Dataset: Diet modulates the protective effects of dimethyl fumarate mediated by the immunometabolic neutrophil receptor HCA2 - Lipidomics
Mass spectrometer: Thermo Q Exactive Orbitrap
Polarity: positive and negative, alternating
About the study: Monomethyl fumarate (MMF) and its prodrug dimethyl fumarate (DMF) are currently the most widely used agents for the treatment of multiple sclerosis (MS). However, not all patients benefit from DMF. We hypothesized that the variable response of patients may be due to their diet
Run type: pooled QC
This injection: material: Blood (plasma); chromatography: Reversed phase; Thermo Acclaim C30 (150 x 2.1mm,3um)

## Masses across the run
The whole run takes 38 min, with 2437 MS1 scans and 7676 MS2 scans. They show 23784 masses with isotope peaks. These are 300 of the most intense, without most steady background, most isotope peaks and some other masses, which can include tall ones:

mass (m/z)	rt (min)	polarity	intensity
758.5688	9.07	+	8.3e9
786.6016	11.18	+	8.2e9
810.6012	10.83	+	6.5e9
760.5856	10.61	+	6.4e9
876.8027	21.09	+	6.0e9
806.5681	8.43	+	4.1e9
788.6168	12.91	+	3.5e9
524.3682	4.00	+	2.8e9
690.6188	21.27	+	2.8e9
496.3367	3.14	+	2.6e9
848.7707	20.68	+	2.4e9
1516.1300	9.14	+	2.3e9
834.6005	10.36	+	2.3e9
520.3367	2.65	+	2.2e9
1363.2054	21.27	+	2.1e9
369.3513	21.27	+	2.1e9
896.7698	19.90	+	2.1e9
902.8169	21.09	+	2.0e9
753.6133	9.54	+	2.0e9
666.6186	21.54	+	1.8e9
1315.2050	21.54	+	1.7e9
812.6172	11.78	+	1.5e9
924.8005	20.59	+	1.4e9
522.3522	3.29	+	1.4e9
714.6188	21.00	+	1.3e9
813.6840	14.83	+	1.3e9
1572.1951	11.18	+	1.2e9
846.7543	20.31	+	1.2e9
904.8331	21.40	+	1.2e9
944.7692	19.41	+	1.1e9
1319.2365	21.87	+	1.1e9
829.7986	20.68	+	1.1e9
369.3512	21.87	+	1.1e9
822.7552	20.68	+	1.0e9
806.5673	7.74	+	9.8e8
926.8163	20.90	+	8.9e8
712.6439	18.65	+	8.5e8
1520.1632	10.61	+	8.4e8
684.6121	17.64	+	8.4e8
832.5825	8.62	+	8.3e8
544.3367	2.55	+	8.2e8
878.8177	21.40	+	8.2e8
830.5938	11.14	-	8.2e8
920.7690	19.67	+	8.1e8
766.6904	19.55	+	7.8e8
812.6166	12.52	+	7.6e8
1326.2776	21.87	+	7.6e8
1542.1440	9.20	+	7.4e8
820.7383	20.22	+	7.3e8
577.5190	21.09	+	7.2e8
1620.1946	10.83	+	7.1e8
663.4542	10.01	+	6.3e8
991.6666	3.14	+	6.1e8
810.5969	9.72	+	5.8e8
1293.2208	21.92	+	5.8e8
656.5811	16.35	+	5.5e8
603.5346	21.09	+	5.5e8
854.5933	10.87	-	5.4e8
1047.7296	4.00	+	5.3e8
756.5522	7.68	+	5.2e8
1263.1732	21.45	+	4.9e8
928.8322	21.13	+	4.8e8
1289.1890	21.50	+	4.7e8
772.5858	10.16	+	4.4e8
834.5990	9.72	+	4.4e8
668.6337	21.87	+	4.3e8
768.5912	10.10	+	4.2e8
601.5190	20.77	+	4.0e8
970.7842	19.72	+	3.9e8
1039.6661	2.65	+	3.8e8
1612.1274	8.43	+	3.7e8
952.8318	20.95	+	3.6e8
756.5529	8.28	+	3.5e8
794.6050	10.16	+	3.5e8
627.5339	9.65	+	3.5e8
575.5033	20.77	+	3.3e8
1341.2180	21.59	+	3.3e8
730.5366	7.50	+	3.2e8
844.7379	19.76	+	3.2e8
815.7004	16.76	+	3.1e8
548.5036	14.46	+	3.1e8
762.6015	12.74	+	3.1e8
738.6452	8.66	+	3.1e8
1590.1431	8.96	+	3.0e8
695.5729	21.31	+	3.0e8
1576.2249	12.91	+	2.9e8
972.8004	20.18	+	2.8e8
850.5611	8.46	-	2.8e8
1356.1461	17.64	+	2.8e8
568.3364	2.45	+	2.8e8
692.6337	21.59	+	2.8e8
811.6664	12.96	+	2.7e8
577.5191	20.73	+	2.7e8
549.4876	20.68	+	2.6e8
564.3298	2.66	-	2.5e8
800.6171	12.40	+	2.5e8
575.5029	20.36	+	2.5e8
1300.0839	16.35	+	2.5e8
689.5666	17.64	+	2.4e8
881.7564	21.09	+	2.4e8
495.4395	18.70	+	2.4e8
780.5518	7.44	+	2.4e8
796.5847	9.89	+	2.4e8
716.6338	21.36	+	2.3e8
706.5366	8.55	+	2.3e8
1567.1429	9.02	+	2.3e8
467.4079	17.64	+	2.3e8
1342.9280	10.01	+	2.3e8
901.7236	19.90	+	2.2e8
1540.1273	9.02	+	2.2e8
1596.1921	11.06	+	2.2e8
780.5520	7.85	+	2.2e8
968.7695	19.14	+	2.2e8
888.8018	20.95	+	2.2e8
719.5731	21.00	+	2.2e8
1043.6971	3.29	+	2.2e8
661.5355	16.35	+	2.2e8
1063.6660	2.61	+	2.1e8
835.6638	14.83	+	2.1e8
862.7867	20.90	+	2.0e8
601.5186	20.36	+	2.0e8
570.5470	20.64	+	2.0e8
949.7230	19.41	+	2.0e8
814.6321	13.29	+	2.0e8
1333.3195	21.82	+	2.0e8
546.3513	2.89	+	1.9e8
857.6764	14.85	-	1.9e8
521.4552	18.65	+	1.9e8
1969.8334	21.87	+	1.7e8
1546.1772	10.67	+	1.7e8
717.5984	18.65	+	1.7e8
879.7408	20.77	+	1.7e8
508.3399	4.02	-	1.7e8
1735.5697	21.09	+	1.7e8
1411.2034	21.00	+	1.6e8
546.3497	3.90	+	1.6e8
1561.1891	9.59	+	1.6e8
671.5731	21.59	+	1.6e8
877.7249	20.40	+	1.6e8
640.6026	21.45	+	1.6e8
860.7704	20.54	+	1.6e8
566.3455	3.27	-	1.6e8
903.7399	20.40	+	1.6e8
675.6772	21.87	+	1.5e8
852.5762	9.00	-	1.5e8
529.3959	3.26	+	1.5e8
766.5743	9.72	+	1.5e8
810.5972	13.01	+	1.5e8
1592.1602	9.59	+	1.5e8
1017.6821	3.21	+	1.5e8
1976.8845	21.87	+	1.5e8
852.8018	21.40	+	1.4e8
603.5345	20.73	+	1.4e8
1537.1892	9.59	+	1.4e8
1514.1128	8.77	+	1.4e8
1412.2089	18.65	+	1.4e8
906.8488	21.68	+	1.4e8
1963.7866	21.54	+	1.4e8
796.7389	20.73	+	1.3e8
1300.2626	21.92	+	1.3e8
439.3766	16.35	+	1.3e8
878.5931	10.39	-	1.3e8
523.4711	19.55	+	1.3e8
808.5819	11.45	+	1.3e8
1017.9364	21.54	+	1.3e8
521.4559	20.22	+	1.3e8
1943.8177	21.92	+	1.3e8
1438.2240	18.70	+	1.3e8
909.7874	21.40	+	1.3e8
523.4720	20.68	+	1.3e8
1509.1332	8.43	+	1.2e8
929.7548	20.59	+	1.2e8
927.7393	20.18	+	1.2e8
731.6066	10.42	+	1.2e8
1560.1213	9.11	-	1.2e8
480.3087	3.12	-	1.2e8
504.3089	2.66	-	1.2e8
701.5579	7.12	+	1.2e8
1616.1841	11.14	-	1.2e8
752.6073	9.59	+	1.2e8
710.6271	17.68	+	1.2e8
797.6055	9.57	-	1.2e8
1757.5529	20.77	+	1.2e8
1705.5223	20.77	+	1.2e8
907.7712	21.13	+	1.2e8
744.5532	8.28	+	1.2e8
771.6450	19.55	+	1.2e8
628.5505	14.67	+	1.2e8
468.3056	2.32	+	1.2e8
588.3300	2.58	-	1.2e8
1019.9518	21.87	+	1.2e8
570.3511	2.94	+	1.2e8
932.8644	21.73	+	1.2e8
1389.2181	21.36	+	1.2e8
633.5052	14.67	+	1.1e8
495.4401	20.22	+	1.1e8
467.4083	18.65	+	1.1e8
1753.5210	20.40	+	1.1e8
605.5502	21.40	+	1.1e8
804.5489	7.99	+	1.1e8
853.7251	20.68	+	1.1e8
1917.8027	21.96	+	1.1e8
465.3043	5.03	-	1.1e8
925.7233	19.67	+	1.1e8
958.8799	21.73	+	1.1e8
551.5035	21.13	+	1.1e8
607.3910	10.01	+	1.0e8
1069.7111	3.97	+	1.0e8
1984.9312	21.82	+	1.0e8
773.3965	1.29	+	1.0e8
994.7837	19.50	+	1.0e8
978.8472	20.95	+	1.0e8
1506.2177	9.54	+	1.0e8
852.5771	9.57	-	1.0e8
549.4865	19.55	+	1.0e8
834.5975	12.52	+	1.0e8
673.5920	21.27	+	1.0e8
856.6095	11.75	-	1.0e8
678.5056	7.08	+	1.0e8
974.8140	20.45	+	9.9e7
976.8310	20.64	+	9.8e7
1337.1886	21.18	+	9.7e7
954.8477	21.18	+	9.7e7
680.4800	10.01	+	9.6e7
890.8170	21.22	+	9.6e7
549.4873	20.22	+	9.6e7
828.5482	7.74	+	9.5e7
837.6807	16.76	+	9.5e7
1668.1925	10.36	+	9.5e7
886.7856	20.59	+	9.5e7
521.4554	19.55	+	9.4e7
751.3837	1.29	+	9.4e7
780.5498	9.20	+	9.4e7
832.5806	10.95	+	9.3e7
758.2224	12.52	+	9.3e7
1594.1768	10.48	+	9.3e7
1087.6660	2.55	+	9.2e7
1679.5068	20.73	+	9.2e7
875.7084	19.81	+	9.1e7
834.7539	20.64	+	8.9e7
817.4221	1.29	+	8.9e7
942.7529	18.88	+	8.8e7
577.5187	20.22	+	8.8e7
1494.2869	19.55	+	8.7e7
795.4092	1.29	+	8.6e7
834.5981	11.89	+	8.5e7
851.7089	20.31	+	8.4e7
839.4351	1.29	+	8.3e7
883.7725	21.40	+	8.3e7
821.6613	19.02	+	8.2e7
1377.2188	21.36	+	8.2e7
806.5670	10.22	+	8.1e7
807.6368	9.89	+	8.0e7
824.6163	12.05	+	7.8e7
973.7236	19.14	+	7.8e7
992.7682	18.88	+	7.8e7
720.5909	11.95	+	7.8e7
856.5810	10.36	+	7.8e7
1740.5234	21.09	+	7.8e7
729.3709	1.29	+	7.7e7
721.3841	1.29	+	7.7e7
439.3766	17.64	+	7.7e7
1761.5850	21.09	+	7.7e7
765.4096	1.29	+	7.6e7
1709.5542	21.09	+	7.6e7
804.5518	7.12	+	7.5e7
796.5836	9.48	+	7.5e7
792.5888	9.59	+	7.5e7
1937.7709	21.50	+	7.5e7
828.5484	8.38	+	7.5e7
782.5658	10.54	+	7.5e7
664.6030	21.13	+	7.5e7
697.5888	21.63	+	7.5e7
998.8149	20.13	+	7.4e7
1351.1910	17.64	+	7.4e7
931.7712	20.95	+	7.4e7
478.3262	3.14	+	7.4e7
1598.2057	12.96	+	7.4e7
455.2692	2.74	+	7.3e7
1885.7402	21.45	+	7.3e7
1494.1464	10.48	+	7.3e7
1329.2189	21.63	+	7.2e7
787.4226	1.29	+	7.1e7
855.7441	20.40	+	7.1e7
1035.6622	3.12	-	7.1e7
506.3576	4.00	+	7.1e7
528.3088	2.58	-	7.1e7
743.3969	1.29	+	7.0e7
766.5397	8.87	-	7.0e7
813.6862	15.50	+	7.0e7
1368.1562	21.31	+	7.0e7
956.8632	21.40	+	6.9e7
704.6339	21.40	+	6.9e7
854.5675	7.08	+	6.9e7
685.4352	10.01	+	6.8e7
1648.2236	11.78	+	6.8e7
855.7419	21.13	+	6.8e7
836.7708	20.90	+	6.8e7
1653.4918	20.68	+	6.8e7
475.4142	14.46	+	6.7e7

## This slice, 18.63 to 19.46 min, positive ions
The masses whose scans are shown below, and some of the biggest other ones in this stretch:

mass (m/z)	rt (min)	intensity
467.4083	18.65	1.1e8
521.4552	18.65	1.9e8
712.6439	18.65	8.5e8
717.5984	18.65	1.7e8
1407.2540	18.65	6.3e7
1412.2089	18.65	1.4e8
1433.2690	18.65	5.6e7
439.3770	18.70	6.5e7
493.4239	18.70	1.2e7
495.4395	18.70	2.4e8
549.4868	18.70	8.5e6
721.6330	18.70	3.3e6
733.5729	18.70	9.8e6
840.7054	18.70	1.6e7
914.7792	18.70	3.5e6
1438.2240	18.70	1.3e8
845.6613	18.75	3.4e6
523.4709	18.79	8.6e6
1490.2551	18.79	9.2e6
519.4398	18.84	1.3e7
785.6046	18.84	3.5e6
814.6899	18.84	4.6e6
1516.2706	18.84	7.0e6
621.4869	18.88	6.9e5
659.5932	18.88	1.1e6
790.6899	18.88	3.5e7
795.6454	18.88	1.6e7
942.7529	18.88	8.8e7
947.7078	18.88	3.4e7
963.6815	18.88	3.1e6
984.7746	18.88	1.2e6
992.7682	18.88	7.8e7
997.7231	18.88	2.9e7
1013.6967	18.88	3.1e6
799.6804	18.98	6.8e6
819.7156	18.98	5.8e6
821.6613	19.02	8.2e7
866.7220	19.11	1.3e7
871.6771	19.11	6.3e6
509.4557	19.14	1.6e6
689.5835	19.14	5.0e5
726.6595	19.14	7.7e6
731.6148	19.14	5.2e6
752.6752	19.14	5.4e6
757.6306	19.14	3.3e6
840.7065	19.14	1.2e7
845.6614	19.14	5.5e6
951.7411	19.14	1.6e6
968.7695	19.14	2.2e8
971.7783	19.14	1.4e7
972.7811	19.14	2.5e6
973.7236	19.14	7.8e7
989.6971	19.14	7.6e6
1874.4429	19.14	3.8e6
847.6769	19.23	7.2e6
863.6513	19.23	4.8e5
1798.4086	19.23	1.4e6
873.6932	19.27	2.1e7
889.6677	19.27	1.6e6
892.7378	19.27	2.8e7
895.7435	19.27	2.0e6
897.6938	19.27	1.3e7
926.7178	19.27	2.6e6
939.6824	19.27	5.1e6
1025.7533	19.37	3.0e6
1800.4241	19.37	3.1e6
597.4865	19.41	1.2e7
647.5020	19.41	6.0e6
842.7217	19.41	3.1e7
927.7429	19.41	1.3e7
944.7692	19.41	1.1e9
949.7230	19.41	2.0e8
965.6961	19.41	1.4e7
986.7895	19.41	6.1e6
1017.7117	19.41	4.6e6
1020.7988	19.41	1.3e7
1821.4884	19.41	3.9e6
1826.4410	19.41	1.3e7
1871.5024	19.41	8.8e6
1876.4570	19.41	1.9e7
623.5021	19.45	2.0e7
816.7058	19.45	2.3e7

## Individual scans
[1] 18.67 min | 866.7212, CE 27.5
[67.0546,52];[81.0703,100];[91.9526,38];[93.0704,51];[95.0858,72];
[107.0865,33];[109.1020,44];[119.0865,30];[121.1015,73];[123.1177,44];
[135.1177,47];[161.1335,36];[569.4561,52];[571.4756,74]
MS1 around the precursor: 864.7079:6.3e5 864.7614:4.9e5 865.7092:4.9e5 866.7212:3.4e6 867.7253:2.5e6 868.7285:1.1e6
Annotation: [M+NH4]+ of TG 52:7, C55H92O6 (rule-based lipid annotation). Only the total of carbons and double bonds is known.
Peak assignments: 67.0546 C5H7+; 81.0703 C6H9+; 93.0704 C7H9+; 95.0858 C7H11+; 107.0865 C8H11+; 109.1020 C8H13+; 119.0865 C9H11+; 121.1015 C9H13+; 123.1177 C9H15+; 135.1177 C10H15+; 161.1335 C12H17+; 569.4561 C37H61O4+; 571.4756 C37H63O4+

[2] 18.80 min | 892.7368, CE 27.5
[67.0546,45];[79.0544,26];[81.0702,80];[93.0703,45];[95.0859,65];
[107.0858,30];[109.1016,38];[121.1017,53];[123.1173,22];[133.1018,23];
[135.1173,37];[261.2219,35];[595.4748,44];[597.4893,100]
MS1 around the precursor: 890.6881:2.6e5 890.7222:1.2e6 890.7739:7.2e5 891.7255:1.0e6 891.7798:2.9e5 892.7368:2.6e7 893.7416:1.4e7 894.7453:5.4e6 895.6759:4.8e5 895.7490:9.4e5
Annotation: Lipid: TG 54:8 (C57H94O6, [M+NH4]+). Sum composition; the individual chains are not resolved.
Peak assignments: 67.0546 C5H7+; 79.0544 C6H7+; 81.0702 C6H9+; 93.0703 C7H9+; 95.0859 C7H11+; 107.0858 C8H11+; 109.1016 C8H13+; 121.1017 C9H13+; 123.1173 C9H15+; 133.1018 C10H13+; 135.1173 C10H15+; 261.2219 C18H29O+; 595.4748 C39H63O4+; 597.4893 C39H65O4+

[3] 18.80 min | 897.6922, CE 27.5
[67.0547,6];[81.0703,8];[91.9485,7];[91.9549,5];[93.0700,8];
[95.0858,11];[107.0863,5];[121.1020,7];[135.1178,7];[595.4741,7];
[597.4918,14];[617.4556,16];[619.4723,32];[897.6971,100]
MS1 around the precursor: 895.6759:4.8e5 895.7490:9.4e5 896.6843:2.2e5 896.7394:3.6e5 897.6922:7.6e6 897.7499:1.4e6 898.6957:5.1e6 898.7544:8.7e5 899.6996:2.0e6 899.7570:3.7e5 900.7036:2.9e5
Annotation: Elutes with scan 2, and together they fit one molecule, C57H94O6, as [M+NH4]+ there and [M+Na]+ here. The ion is then C57H94NaO6+.
Peak assignments: 67.0547 C5H7+; 81.0703 C6H9+; 93.0700 C7H9+; 95.0858 C7H11+; 107.0863 C8H11+; 121.1020 C9H13+; 135.1178 C10H15+; 897.6971 C57H94NaO6+ (precursor)

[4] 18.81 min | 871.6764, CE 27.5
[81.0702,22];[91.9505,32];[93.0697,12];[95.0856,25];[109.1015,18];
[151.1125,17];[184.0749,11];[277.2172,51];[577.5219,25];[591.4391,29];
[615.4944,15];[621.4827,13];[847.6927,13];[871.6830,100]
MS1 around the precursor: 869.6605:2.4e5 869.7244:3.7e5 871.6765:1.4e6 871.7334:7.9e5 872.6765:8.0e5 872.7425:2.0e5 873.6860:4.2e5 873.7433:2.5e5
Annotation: Elutes with scan 1, and the two masses fit one molecule, C55H92O6, as [M+NH4]+ there and [M+Na]+ here. The ion is then C55H92NaO6+.
Peak assignments: 81.0702 C6H9+; 93.0697 C7H9+; 95.0856 C7H11+; 109.1015 C8H13+; 151.1125 C10H15O+; 277.2172 C18H29O2+; 615.4944 C37H68NaO5+; 621.4827 C39H66NaO4+; 871.6830 C55H92NaO6+ (precursor)

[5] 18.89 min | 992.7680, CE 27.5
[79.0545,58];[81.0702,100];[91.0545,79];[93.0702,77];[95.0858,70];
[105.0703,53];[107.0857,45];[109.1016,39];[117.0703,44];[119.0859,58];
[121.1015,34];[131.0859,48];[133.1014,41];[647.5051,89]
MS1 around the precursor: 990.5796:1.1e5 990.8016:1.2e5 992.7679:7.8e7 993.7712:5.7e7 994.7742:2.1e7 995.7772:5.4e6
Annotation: triacylglycerol; TG 62:14; C65H98O6; [M+NH4]+.
Peak assignments: 79.0545 C6H7+; 81.0702 C6H9+; 91.0545 C7H7+; 93.0702 C7H9+; 95.0858 C7H11+; 105.0703 C8H9+; 107.0857 C8H11+; 109.1016 C8H13+; 117.0703 C9H9+; 119.0859 C9H11+; 121.1015 C9H13+; 131.0859 C10H11+; 133.1014 C10H13+; 647.5051 C43H67O4+

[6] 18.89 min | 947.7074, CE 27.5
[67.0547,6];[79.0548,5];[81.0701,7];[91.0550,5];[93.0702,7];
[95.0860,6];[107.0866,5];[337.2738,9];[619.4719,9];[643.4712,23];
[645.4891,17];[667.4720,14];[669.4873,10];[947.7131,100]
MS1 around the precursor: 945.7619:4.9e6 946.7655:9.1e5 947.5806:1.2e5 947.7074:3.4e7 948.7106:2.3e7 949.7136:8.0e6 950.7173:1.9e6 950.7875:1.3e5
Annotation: Best ion formula, uncertain: C61H96NaO6+.
Peak assignments: 67.0547 C5H7+; 79.0548 C6H7+; 81.0701 C6H9+; 91.0550 C7H7+; 93.0702 C7H9+; 95.0860 C7H11+; 107.0866 C8H11+; 947.7131 C61H96NaO6+ (precursor)

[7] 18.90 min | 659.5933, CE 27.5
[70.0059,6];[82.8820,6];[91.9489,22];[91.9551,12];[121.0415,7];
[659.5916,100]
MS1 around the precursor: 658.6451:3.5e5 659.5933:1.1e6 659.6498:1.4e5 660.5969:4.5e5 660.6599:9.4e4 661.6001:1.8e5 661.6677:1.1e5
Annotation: Likely inorganic or metal-containing ion. (p = 0.65)

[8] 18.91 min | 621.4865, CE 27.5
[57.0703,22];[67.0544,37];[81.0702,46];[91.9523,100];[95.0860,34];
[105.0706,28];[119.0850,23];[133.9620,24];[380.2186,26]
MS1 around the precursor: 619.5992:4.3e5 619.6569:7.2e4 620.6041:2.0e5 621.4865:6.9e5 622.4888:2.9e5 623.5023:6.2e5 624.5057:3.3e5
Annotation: Best ion formula, uncertain: C39H66NaO4+. This ion alone may not settle the call. (p = 0.68).
Peak assignments: 57.0703 C4H9+; 67.0544 C5H7+; 81.0702 C6H9+; 95.0860 C7H11+; 105.0706 C8H9+; 119.0850 C9H11+

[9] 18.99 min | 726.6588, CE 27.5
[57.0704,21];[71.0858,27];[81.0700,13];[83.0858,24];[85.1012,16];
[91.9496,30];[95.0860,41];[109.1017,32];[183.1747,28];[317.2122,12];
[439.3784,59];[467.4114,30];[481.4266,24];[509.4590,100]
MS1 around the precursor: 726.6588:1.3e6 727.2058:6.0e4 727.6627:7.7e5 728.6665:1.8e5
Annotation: triacylglycerol; TG 41:0; C44H84O6; [M+NH4]+. Sum composition; the individual chains are not resolved.
Peak assignments: 57.0704 C4H9+; 71.0858 C5H11+; 81.0700 C6H9+; 83.0858 C6H11+; 85.1012 C6H13+; 95.0860 C7H11+; 109.1017 C8H13+; 183.1747 C12H23O+; 317.2122 C20H29O3+; 439.3784 C27H51O4+; 467.4114 C29H55O4+; 481.4266 C30H57O4+; 509.4590 C32H61O4+

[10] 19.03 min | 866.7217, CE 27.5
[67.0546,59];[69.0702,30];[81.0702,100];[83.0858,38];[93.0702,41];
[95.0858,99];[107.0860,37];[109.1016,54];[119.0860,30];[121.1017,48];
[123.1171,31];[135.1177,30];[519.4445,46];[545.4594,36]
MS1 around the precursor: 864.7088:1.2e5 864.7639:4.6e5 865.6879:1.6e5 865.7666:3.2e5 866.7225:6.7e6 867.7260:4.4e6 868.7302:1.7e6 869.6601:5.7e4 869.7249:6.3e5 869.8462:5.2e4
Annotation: Best ion formula, uncertain: C55H96NO6+.
Peak assignments: 67.0546 C5H7+; 69.0702 C5H9+; 81.0702 C6H9+; 83.0858 C6H11+; 93.0702 C7H9+; 95.0858 C7H11+; 107.0860 C8H11+; 109.1016 C8H13+; 119.0860 C9H11+; 121.1017 C9H13+; 123.1171 C9H15+; 135.1177 C10H15+; 519.4445 C33H59O4+; 545.4594 C35H61O4+

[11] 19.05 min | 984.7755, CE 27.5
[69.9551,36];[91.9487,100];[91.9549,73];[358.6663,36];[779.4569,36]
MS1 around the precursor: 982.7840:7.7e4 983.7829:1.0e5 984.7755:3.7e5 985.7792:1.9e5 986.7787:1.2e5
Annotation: Best ion formula, uncertain: C58H107NNaO9+. This ion alone may not settle the call. Much of the strong signal is not assigned to this ion.

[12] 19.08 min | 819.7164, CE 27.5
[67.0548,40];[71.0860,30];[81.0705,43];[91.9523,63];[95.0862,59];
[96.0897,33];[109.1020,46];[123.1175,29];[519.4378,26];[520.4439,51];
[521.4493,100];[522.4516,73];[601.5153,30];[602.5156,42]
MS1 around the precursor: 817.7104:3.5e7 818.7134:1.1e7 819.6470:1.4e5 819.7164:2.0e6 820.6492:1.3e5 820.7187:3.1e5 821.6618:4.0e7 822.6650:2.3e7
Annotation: Ion formula C50H95N2O6+; adduct and structure open. This ion alone may not settle the call. (p = 0.95).
Peak assignments: 67.0548 C5H7+; 71.0860 C5H11+; 81.0705 C6H9+; 95.0862 C7H11+; 109.1020 C8H13+; 123.1175 C9H15+; 519.4378 C28H59N2O6+; 522.4516 C32H60NO4+; 601.5153 C34H69N2O6+; 602.5156 C38H68NO4+

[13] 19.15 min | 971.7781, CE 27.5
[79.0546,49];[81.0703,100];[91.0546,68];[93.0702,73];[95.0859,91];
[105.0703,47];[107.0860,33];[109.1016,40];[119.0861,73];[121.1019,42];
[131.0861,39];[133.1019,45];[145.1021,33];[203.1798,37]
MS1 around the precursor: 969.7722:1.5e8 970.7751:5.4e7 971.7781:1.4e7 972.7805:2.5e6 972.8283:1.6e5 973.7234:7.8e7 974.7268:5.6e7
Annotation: Best ion formula, uncertain: C62H103N2O6+. This ion alone may not settle the call. (p = 0.59).
Peak assignments: 79.0546 C6H7+; 81.0703 C6H9+; 91.0546 C7H7+; 93.0702 C7H9+; 95.0859 C7H11+; 105.0703 C8H9+; 107.0860 C8H11+; 109.1016 C8H13+; 119.0861 C9H11+; 121.1019 C9H13+; 131.0861 C10H11+; 133.1019 C10H13+; 145.1021 C11H13+; 203.1798 C15H23+

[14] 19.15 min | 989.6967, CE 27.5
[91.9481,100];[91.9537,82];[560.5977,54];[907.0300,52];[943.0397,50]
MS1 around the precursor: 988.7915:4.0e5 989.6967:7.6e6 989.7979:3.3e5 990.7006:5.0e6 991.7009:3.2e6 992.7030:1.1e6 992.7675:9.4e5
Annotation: Ion formula C63H98KO6+; adduct and structure open. This ion alone may not settle the call. Much of the strong signal is not assigned to this ion.

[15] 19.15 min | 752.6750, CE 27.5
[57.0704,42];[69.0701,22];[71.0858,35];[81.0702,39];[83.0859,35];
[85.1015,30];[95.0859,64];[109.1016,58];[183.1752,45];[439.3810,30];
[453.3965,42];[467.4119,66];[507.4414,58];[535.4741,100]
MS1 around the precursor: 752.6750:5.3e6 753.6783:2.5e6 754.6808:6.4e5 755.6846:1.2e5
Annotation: triacylglycerol; TG 43:1; C46H86O6; [M+NH4]+.
Peak assignments: 57.0704 C4H9+; 69.0701 C5H9+; 71.0858 C5H11+; 81.0702 C6H9+; 83.0859 C6H11+; 85.1015 C6H13+; 95.0859 C7H11+; 109.1016 C8H13+; 183.1752 C12H23O+; 439.3810 C27H51O4+; 453.3965 C28H53O4+; 467.4119 C29H55O4+; 507.4414 C32H59O4+; 535.4741 C34H63O4+

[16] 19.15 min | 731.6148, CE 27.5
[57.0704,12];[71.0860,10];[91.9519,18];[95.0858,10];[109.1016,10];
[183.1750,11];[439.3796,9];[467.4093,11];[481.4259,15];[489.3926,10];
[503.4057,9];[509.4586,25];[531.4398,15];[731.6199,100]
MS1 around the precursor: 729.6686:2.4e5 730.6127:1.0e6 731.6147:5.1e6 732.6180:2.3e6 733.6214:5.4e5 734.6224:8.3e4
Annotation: Comes out with scan 9, and together they fit one molecule, C44H84O6, as [M+NH4]+ there and [M+Na]+ here. That would make the ion C44H84NaO6+.
Peak assignments: 57.0704 C4H9+; 71.0860 C5H11+; 95.0858 C7H11+; 109.1016 C8H13+; 183.1750 C12H23O+; 489.3926 C29H54NaO4+; 503.4057 C30H56NaO4+; 531.4398 C32H60NaO4+; 731.6199 C44H84NaO6+ (precursor)

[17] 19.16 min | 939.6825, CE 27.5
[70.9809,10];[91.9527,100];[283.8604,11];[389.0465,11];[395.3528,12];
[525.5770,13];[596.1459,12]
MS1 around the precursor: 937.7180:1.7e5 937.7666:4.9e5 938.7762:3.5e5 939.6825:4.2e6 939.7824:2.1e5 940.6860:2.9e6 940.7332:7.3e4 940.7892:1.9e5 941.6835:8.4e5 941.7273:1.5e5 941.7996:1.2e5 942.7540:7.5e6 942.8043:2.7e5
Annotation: Best ion formula, uncertain: C59H96KO6+. This ion alone may not settle the call. Much of the strong signal is not assigned to this ion.

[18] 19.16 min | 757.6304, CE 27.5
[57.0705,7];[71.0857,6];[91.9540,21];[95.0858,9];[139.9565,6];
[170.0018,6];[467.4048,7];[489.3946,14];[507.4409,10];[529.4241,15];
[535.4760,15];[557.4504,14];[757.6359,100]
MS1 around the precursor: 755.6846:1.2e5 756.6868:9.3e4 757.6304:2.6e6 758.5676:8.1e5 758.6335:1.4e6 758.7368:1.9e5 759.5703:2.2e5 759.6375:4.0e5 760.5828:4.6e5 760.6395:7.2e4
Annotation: Comes out with scan 15, and the two masses fit one molecule, C46H86O6, as [M+NH4]+ there and [M+Na]+ here. The ion is then C46H86NaO6+.
Peak assignments: 57.0705 C4H9+; 71.0857 C5H11+; 95.0858 C7H11+; 467.4048 C27H56NaO4+; 529.4241 C32H58NaO4+; 757.6359 C46H86NaO6+ (precursor)

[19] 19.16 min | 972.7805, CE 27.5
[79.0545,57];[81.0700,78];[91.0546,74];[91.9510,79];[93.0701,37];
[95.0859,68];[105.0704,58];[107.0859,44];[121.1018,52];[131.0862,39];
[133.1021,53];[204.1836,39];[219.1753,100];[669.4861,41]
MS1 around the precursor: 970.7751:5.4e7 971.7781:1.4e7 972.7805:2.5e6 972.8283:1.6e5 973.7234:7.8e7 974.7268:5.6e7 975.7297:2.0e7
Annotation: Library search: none. No confident formula. By mass alone: 133.1021 C10H13+, 131.0862 C10H11+, 121.1018 C9H13+, 107.0859 C8H11+, 105.0704 C8H9+, 95.0859 C7H11+, 93.0701 C7H9+, 91.0546 C7H7+, 81.0700 C6H9+, 79.0545 C6H7+. Possible markers: 91.0546 (benzyl or tropylium).

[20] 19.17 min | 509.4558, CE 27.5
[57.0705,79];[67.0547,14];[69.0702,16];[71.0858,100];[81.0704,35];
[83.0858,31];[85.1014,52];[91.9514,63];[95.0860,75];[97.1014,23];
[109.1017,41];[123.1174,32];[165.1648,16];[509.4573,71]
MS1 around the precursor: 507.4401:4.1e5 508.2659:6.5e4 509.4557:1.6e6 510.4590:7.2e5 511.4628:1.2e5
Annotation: Ion formula C32H61O4+; adduct and structure open. (p = 0.92). Likely class: Glycerolipids. Possibly formed in the source.
Peak assignments: 57.0705 C4H9+; 67.0547 C5H7+; 69.0702 C5H9+; 71.0858 C5H11+; 81.0704 C6H9+; 83.0858 C6H11+; 85.1014 C6H13+; 95.0860 C7H11+; 97.1014 C7H13+; 109.1017 C8H13+; 123.1174 C9H15+; 165.1648 C12H21+; 509.4573 C32H61O4+ (precursor)

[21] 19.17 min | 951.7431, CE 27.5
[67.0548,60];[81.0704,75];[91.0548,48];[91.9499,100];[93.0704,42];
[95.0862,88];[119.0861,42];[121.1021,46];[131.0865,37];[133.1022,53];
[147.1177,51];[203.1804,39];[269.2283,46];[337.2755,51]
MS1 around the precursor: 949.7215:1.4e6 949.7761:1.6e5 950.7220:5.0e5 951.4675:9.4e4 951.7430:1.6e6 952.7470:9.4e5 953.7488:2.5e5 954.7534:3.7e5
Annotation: Elutes with scan 14, and together they fit one molecule, C63H98O6, as [M+K]+ there and [M+H]+ here. That would make the ion C63H99O6+.
Peak assignments: 67.0548 C5H7+; 81.0704 C6H9+; 91.0548 C7H7+; 93.0704 C7H9+; 95.0862 C7H11+; 119.0861 C9H11+; 121.1021 C9H13+; 131.0865 C10H11+; 133.1022 C10H13+; 147.1177 C11H15+; 203.1804 C15H23+; 269.2283 C20H29+; 337.2755 C21H37O3+

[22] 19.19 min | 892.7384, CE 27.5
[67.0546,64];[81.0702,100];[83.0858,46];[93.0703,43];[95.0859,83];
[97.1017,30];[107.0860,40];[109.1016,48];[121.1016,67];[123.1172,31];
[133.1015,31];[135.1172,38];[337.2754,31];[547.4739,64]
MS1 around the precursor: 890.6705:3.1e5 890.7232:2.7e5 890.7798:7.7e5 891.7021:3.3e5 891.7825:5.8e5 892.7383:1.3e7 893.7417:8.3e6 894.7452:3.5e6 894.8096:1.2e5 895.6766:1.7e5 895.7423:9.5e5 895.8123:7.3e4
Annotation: Ion formula C57H98NO6+; adduct and structure open. (p = 1.00). Likely class: Glycerolipids.
Peak assignments: 67.0546 C5H7+; 81.0702 C6H9+; 83.0858 C6H11+; 93.0703 C7H9+; 95.0859 C7H11+; 97.1017 C7H13+; 107.0860 C8H11+; 109.1016 C8H13+; 121.1016 C9H13+; 123.1172 C9H15+; 133.1015 C10H13+; 135.1172 C10H15+; 337.2754 C21H37O3+; 547.4739 C35H63O4+

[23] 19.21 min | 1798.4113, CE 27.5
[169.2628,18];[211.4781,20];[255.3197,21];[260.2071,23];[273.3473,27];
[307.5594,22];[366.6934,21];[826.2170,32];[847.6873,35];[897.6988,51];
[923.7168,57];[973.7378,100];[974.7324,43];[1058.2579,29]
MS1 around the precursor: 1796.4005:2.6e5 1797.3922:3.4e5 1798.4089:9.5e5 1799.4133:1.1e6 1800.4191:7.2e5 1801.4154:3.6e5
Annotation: Best ion formula, uncertain: C118H189O12+. This ion alone may not settle the call. Much of the strong signal is not assigned to this ion.

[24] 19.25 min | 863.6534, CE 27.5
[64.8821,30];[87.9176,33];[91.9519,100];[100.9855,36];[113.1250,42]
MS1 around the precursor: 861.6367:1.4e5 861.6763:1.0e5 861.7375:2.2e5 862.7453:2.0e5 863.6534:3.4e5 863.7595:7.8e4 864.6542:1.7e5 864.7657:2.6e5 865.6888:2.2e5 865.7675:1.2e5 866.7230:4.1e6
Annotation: Best ion formula, uncertain: C53H92KO6+. This ion alone may not settle the call. Much of the strong signal is not assigned to this ion.

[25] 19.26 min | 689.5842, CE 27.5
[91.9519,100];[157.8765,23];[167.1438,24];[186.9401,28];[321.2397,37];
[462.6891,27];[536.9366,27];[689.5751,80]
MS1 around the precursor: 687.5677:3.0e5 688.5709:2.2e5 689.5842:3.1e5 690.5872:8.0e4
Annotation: Likely inorganic or metal-containing ion. (p = 0.65)

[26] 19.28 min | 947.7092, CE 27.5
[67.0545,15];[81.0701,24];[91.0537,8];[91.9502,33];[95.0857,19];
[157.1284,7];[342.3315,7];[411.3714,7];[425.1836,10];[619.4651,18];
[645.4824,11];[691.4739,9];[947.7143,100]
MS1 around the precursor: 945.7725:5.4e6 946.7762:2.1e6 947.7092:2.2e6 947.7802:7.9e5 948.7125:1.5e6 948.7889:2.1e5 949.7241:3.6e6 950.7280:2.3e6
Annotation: Ion formula C61H96NaO6+; adduct and structure open. (p = 0.98). Likely class: Glycerolipids. This ion alone may not settle the call.
Peak assignments: 67.0545 C5H7+; 81.0701 C6H9+; 91.0537 C7H7+; 95.0857 C7H11+; 645.4824 C41H66NaO4+; 691.4739 C45H64NaO4+; 947.7143 C61H96NaO6+ (precursor)

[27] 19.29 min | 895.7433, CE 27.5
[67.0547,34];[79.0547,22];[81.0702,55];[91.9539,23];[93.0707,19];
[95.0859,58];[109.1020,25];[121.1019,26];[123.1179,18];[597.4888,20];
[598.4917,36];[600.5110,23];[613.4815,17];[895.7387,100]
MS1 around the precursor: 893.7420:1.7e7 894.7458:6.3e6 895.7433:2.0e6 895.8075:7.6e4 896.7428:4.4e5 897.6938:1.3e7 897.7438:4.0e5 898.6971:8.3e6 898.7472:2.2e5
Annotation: Best ion formula, uncertain: C55H100NaO7+.
Peak assignments: 67.0547 C5H7+; 79.0547 C6H7+; 81.0702 C6H9+; 93.0707 C7H9+; 95.0859 C7H11+; 109.1020 C8H13+; 121.1019 C9H13+; 123.1179 C9H15+; 895.7387 C55H100NaO7+ (precursor)

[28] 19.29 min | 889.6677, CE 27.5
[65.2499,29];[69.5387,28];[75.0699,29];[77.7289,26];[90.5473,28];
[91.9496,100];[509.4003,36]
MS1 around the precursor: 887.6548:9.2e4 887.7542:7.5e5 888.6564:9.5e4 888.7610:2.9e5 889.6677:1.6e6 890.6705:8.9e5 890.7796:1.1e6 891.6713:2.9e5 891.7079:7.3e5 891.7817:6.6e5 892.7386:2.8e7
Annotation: Best ion formula, uncertain: C55H94KO6+. This ion alone may not settle the call. Much of the strong signal is not assigned to this ion.

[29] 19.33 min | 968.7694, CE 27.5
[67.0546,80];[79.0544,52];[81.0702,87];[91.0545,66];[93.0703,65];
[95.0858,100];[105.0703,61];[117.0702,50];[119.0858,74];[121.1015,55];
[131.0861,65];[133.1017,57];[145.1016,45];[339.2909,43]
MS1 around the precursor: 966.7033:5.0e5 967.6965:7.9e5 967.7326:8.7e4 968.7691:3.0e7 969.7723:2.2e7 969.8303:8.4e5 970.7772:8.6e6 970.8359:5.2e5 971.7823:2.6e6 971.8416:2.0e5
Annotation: Comes out with scan 14, and the two masses fit one molecule, C63H98O6, as [M+K]+ there and [M+NH4]+ here. [M+NH4]+ of TG 60:12, C63H98O6 (rule-based lipid annotation). Only the total of carbons and double bonds is known.
Peak assignments: 67.0546 C5H7+; 79.0544 C6H7+; 81.0702 C6H9+; 91.0545 C7H7+; 93.0703 C7H9+; 95.0858 C7H11+; 105.0703 C8H9+; 117.0702 C9H9+; 119.0858 C9H11+; 121.1015 C9H13+; 131.0861 C10H11+; 133.1017 C10H13+; 145.1016 C11H13+; 339.2909 C21H39O3+

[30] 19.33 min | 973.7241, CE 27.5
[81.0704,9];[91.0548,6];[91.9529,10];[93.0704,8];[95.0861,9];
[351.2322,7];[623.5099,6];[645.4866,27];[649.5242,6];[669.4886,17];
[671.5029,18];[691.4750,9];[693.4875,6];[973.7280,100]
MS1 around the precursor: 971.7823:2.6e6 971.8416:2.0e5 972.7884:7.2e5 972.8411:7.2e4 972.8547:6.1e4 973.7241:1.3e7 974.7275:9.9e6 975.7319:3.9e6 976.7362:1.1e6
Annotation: Appears at about the same time as scan 29, and together they fit one molecule, C63H98O6, as [M+NH4]+ there and [M+Na]+ here. The ion is then C63H98NaO6+.
Peak assignments: 81.0704 C6H9+; 91.0548 C7H7+; 93.0704 C7H9+; 95.0861 C7H11+; 623.5099 C41H67O4+; 973.7280 C63H98NaO6+ (precursor)

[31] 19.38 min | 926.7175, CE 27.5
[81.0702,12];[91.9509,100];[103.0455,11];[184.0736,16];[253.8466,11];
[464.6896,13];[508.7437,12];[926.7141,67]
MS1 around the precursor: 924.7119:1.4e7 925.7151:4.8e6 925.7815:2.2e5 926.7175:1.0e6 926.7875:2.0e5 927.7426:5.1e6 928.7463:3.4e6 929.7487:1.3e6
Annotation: Best ion formula, uncertain: C51H102NNaO9P+. This ion alone may not settle the call. Much of the strong signal is not assigned to this ion.

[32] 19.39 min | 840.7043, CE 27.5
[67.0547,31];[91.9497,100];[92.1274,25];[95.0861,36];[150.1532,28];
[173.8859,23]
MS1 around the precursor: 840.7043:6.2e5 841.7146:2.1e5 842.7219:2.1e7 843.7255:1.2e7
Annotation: Best ion formula, uncertain: C53H94NO6+. A better scan would help confirm this. Much of the strong signal is not assigned to this ion.

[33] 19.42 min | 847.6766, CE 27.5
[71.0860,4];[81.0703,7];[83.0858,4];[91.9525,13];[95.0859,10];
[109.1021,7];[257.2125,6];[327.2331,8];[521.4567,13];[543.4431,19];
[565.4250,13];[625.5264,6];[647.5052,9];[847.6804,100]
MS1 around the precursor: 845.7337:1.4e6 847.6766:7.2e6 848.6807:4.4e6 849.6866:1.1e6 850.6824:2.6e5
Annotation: Likely formula C53H92O6 ([M+Na]+, ion C53H92NaO6+). (p = 0.88). Likely class: Glycerolipids.
Peak assignments: 71.0860 C5H11+; 81.0703 C6H9+; 83.0858 C6H11+; 95.0859 C7H11+; 109.1021 C8H13+; 257.2125 C15H29O3+; 625.5264 C41H69O4+; 647.5052 C41H68NaO4+; 847.6804 C53H92NaO6+ (precursor)

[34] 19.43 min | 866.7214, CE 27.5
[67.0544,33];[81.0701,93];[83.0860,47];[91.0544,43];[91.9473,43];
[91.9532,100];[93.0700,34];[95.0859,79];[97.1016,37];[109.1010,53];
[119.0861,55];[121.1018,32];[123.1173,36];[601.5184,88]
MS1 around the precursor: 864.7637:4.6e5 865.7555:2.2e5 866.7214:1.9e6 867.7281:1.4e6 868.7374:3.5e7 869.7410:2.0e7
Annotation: Best ion formula, uncertain: C55H96NO6+. (p = 0.83).
Peak assignments: 67.0544 C5H7+; 81.0701 C6H9+; 83.0860 C6H11+; 91.0544 C7H7+; 93.0700 C7H9+; 95.0859 C7H11+; 97.1016 C7H13+; 109.1010 C8H13+; 119.0861 C9H11+; 121.1018 C9H13+; 123.1173 C9H15+; 601.5184 C39H69O4+

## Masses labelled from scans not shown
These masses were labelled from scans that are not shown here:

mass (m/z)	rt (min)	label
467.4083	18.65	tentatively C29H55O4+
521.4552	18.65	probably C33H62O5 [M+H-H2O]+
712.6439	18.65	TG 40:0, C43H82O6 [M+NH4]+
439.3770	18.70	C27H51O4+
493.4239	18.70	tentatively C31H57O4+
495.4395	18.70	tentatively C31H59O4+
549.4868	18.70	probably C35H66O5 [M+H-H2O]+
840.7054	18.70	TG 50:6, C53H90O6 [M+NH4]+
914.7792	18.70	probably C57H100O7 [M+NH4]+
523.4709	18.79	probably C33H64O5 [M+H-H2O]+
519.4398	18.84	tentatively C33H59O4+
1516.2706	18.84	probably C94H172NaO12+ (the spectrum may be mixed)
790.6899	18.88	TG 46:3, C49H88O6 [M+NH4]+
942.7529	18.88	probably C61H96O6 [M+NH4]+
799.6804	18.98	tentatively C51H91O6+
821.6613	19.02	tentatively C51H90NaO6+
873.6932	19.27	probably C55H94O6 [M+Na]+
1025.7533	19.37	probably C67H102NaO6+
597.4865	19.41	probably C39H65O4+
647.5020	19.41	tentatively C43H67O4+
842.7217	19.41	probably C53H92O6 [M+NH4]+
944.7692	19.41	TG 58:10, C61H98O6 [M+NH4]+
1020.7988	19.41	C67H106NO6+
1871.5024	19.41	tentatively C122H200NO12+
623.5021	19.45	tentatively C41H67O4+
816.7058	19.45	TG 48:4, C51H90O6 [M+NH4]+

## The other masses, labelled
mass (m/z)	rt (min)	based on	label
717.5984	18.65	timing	probably [M+Na]+ of the molecule that gives 712.6439 (TG 40:0)
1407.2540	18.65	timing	probably [2M+NH4]+ of the molecule that gives 712.6439 (TG 40:0)
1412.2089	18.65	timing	probably [2M+Na]+ of the molecule that gives 712.6439 (TG 40:0)
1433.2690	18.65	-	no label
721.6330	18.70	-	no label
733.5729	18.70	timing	probably [M+K]+ of the molecule that gives 712.6439 (TG 40:0)
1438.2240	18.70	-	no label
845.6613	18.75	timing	probably [M+Na]+ of the molecule that gives 840.7054 (TG 50:6)
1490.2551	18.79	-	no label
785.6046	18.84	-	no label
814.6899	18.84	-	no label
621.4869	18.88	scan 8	tentatively C39H66NaO4+
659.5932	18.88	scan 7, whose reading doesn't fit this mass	no label
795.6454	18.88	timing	probably [M+Na]+ of the molecule that gives 790.6899 (TG 46:3)
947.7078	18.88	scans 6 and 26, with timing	probably [M+Na]+ of the molecule that gives 942.7529 (C61H96O6)
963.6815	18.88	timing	probably [M+K]+ of the molecule that gives 942.7529 (C61H96O6)
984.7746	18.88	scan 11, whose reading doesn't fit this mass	no label
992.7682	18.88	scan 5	TG 62:14, C65H98O6 [M+NH4]+
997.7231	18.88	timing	probably [M+Na]+ of the molecule that gives 992.7682 (TG 62:14)
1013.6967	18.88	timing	probably [M+K]+ of the molecule that gives 992.7682 (TG 62:14)
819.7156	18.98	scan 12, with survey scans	probably an isotope peak of 816.7069, and not the ion that its scan alone suggests
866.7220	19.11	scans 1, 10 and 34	TG 52:7, C55H92O6 [M+NH4]+
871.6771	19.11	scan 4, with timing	probably [M+Na]+ of the molecule that gives 866.7220 (TG 52:7)
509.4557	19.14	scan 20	C32H61O4+
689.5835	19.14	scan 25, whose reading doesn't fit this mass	no label
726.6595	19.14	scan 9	TG 41:0, C44H84O6 [M+NH4]+
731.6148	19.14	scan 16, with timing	probably [M+Na]+ of the molecule that gives 726.6595 (TG 41:0)
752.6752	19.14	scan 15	TG 43:1, C46H86O6 [M+NH4]+
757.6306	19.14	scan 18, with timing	probably [M+Na]+ of the molecule that gives 752.6752 (TG 43:1)
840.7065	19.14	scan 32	tentatively C53H94NO6+ (the spectrum may be mixed)
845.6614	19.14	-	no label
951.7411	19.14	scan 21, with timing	probably [M+H]+ of the molecule that gives 968.7695 (TG 60:12)
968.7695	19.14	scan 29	TG 60:12, C63H98O6 [M+NH4]+
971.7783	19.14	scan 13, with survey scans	probably an isotope peak of 968.7695, and not the ion that its scan alone suggests
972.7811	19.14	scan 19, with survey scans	probably an isotope peak of 968.7695
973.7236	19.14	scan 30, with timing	probably [M+Na]+ of the molecule that gives 968.7695 (TG 60:12)
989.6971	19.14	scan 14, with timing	probably [M+K]+ of the molecule that gives 968.7695 (TG 60:12)
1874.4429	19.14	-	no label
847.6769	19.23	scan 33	probably C53H92O6 [M+Na]+
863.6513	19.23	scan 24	tentatively C53H92KO6+ (the spectrum may be mixed)
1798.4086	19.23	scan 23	tentatively C118H189O12+ (the spectrum may be mixed)
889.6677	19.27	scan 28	tentatively C55H94KO6+ (the spectrum may be mixed)
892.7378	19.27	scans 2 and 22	TG 54:8, C57H94O6 [M+NH4]+
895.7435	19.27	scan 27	tentatively C55H100NaO7+
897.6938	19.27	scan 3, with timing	probably [M+Na]+ of the molecule that gives 892.7378 (TG 54:8)
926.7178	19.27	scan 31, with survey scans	probably an isotope peak of 923.7085, and not the ion that its scan alone suggests
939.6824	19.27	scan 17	tentatively C59H96KO6+ (the spectrum may be mixed)
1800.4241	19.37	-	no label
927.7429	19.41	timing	probably [M+H]+ of the molecule that gives 944.7692 (TG 58:10)
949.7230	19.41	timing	probably [M+Na]+ of the molecule that gives 944.7692 (TG 58:10)
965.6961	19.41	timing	probably [M+K]+ of the molecule that gives 944.7692 (TG 58:10)
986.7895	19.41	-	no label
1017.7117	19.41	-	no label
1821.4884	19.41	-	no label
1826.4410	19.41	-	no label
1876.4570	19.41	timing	probably [2M+Na]+ of the molecule that gives 944.7692 (TG 58:10)

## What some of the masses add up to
- At 18.65 min, 5 masses probably come from one molecule, TG 40:0 (C43H82O6): 712.6439 [M+NH4]+, 717.5984 [M+Na]+, 733.5729 [M+K]+, 1412.2089 [2M+Na]+ and 1407.2540 [2M+NH4]+.
- At 18.70 min, 2 masses probably come from one molecule, TG 50:6 (C53H90O6): 840.7054 [M+NH4]+ and 845.6613 [M+Na]+.
- At 18.88 min, 3 masses probably come from one molecule, TG 62:14 (C65H98O6): 992.7682 [M+NH4]+, 997.7231 [M+Na]+ and 1013.6967 [M+K]+.
- At 18.88 min, 2 masses probably come from one molecule, TG 46:3 (C49H88O6): 790.6899 [M+NH4]+ and 795.6454 [M+Na]+.
- At 18.88 min, 3 masses probably come from one molecule, C61H96O6: 942.7529 [M+NH4]+, 947.7078 [M+Na]+ and 963.6815 [M+K]+.
- At 19.11 min, 2 masses probably come from one molecule, TG 52:7 (C55H92O6): 866.7220 [M+NH4]+ and 871.6771 [M+Na]+.
- At 19.14 min, 4 masses probably come from one molecule, TG 60:12 (C63H98O6): 968.7695 [M+NH4]+, 951.7411 [M+H]+, 973.7236 [M+Na]+ and 989.6971 [M+K]+.
- At 19.14 min, 2 masses probably come from one molecule, TG 41:0 (C44H84O6): 726.6595 [M+NH4]+ and 731.6148 [M+Na]+.
- At 19.14 min, 2 masses probably come from one molecule, TG 43:1 (C46H86O6): 752.6752 [M+NH4]+ and 757.6306 [M+Na]+.
- At 19.27 min, 2 masses probably come from one molecule, TG 54:8 (C57H94O6): 892.7378 [M+NH4]+ and 897.6938 [M+Na]+.
- At 19.41 min, 5 masses probably come from one molecule, TG 58:10 (C61H98O6): 944.7692 [M+NH4]+, 927.7429 [M+H]+, 949.7230 [M+Na]+, 965.6961 [M+K]+ and 1876.4570 [2M+Na]+.